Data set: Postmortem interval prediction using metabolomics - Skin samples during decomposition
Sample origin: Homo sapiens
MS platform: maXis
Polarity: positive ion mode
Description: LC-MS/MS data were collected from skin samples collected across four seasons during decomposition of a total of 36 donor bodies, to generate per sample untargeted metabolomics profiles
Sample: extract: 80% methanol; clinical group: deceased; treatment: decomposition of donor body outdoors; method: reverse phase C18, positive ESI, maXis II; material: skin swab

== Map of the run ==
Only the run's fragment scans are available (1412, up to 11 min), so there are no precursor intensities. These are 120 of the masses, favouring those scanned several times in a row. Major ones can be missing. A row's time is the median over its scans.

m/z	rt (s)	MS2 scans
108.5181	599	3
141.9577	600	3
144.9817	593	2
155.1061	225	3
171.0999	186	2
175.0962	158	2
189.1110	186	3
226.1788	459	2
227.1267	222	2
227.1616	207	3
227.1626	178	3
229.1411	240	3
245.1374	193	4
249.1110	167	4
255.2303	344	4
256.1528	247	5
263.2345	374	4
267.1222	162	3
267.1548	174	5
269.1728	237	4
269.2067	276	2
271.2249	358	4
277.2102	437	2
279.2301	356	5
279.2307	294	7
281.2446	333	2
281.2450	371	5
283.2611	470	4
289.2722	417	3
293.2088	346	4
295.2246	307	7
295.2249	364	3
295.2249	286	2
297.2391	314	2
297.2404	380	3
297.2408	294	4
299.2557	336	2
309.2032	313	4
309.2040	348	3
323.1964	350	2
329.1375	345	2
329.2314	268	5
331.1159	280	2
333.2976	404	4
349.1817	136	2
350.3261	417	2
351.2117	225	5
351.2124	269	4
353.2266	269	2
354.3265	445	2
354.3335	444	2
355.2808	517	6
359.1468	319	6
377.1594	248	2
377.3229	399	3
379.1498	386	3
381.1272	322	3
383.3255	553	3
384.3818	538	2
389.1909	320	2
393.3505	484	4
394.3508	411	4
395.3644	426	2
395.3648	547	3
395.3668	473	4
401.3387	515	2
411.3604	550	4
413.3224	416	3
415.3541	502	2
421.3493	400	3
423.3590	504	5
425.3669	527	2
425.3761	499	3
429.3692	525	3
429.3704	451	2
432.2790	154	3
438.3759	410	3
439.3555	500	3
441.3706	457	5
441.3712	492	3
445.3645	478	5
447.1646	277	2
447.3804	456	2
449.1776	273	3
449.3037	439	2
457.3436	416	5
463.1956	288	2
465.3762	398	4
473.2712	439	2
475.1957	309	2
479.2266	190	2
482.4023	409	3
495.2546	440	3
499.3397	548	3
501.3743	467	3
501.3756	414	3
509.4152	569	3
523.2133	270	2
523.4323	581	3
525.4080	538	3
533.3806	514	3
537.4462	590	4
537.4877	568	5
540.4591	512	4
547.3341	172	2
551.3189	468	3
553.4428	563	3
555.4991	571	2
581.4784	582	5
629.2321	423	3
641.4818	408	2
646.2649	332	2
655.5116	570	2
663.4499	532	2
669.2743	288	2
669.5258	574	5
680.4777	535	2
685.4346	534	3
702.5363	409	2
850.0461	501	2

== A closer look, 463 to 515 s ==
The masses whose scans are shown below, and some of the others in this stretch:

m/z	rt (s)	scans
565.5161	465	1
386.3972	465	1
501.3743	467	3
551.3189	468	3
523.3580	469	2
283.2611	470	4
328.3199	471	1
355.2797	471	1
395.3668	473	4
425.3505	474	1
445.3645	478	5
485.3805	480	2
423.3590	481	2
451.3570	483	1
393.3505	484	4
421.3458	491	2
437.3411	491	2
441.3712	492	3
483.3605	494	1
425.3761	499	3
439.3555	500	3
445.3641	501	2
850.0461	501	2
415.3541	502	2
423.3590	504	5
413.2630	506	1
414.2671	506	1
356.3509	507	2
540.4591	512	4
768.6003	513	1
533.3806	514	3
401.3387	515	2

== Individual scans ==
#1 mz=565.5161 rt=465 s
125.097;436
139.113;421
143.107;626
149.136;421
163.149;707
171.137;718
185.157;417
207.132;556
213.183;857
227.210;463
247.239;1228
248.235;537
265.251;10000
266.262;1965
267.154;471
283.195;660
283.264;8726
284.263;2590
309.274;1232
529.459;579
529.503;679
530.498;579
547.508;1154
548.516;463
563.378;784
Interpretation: The ion is C36H69O4+.
Assigned peaks:
  125.097 C8H13O+
  139.113 C9H15O+
  143.107 C8H15O2+
  163.149 C12H19+
  171.137 C10H19O2+
  213.183 C13H25O2+
  265.251 C18H33O+
  283.264 C18H35O2+
  529.503 C36H65O2+ (loss of 2 H2O)
  547.508 C36H67O3+ (loss of H2O)

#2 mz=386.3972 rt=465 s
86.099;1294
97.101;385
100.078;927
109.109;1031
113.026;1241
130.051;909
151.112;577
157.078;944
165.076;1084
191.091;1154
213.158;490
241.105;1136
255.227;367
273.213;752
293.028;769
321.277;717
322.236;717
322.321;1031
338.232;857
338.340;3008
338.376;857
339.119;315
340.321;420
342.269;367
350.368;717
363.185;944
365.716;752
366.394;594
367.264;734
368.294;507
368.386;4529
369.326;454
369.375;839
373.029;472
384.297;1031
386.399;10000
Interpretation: Tentative composition C24H52NO2+.

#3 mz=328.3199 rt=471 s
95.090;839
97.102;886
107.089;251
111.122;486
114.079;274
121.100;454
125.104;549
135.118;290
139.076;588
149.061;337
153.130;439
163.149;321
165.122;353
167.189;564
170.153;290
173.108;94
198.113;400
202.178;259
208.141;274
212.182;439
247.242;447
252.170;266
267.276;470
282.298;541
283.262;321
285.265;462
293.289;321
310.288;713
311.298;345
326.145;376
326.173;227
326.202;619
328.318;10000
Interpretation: Tentative composition C20H42NO2+.

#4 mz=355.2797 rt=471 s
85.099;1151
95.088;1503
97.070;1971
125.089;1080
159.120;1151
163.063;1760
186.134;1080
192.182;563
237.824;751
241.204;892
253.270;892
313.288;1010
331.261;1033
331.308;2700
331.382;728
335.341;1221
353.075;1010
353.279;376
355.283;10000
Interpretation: Tentative composition C21H39O4+. This scan alone may not settle the call.

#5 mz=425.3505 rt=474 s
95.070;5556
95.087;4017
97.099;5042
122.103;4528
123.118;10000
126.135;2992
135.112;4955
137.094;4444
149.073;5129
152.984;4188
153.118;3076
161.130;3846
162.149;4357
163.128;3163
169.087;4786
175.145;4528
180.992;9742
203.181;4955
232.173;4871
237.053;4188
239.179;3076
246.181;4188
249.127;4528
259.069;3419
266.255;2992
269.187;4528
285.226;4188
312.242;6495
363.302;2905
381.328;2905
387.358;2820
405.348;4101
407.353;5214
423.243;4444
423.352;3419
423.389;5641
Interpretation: Losses from the precursor: HF to 405.348. Small ions: 162.149 C8H20NO2+, 123.118 C9H15+, 95.087 C7H11+.

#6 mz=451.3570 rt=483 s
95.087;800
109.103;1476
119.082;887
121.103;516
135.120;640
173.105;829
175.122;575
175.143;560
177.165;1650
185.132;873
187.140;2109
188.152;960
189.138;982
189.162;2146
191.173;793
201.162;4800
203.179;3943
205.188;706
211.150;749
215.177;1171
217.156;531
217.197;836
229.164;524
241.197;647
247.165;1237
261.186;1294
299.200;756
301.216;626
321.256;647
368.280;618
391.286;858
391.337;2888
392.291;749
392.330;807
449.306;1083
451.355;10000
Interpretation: The ion is C31H47O2+.
Assigned peaks:
  95.087 C7H11+
  177.165 C13H21+
  185.132 C14H17+
  189.162 C14H21+
  201.162 C15H21+
  203.179 C15H23+
  211.150 C16H19+
  215.177 C16H23+
  217.197 C16H25+
  241.197 C18H25+
  261.186 C17H25O2+
  299.200 C20H27O2+
  301.216 C20H29O2+
  321.256 C24H33+
  391.337 C29H43+ (loss of C2H4O2)
  451.355 precursor
Structure candidates, most likely first:
  methyl betulonate, C=C(C)C1CCC2(C(=O)OC)CCC3(C)C(CCC4C5(C)CCC(=O)C(C)(C)C5CCC43C)C12 as [M+H-H2O]+, p=0.07
  COC(=O)C12C=CC3(C)C(=CCC4C5(C)CC=CC(C)(C)C5CCC43C)C1CC(C)(C)CC2 as [M+H]+, p=0.07
  not listed, p=0.86

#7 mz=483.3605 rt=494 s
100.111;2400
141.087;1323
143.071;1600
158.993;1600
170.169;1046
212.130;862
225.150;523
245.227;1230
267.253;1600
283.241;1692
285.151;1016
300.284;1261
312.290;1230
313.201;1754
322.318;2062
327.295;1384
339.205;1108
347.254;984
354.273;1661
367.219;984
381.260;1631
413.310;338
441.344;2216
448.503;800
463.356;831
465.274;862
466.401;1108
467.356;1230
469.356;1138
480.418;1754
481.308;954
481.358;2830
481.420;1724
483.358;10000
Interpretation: Losses from the precursor: HF to 463.356. Small ions: 100.111 C6H14N+.

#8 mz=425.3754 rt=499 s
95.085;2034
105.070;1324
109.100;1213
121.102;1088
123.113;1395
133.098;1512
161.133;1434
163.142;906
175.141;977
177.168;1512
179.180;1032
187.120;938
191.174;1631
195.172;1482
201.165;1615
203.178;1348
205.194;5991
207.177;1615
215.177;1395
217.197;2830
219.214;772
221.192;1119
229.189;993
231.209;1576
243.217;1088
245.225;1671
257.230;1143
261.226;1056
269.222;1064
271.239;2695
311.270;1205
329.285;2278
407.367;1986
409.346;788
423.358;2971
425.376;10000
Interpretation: The ion is C30H49O+. Likely class: Prenol lipids.
Assigned peaks:
  95.085 C7H11+
  105.070 C8H9+
  109.100 C8H13+
  121.102 C9H13+
  161.133 C12H17+
  179.180 C13H23+
  201.165 C15H21+
  203.178 C15H23+
  205.194 C15H25+
  215.177 C16H23+
  217.197 C16H25+
  221.192 C15H25O+
  231.209 C17H27+
  245.225 C18H29+
  271.239 C20H31+
  311.270 C23H35+
  329.285 C23H37O+ (loss of C7H12)
  407.367 C30H47+ (loss of H2O)
  409.346 C29H45O+ (loss of CH4)
  425.376 precursor

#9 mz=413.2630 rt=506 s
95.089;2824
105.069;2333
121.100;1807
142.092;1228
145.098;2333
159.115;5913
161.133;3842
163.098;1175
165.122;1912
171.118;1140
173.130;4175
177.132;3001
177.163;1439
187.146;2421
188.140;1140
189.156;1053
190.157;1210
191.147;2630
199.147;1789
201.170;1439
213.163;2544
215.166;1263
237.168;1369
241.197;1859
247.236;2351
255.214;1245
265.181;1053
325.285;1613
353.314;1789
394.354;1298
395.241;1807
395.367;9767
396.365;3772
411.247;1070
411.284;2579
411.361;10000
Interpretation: Tentative composition C24H38NaO4+. This scan alone may not settle the call.

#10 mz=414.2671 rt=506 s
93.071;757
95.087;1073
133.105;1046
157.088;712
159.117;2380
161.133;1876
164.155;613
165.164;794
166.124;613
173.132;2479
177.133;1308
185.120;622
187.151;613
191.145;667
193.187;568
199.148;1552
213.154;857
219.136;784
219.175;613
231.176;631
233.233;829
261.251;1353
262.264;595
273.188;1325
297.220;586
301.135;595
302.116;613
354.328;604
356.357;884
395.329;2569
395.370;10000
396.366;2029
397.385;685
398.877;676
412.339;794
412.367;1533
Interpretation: Small ions: 161.133 C12H17+, 159.117 C12H15+, 95.087 C7H11+, 93.071 C7H9+.

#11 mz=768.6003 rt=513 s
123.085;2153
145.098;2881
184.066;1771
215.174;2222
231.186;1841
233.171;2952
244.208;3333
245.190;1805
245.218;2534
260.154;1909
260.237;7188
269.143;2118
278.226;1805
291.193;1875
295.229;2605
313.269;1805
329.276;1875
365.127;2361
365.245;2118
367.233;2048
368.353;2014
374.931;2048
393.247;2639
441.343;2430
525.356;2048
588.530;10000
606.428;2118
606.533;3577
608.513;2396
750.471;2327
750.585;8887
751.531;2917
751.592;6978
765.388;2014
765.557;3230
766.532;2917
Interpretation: Tentative composition C44H82NO9+. This scan alone may not settle the call.
Assigned peaks:
  244.208 C17H26N+
  245.190 C17H25O+
  260.237 C18H30N+
  291.193 C18H27O3+
  365.245 C25H33O2+
  367.233 C17H35O8+
  368.353 C23H46NO2+
  393.247 C19H37O8+
  588.530 C38H70NO3+
  606.533 C34H72NO7+
  608.513 C33H70NO8+
  750.585 C44H80NO8+ (loss of H2O)

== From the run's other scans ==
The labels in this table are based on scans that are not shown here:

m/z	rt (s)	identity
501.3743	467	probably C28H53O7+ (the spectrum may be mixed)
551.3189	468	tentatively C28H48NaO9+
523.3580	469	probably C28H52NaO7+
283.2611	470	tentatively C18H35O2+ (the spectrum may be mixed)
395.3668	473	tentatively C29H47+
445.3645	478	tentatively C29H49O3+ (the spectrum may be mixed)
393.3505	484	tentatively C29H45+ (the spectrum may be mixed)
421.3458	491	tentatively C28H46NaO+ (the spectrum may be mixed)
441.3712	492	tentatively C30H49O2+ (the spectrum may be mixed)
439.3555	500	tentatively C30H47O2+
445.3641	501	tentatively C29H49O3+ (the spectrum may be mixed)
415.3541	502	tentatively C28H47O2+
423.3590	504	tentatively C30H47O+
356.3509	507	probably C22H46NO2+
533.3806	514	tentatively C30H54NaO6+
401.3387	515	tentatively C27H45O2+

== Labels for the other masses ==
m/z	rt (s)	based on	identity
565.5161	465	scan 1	C36H69O4+
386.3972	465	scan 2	tentatively C24H52NO2+
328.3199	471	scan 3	tentatively C20H42NO2+
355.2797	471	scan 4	tentatively C21H39O4+
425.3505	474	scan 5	no label
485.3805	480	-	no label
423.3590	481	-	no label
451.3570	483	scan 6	C31H47O2+
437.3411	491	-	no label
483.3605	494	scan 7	no label
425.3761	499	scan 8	C30H49O+
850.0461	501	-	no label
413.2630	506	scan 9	tentatively C24H38NaO4+
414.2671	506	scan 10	no label
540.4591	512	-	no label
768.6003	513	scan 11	tentatively C44H82NO9+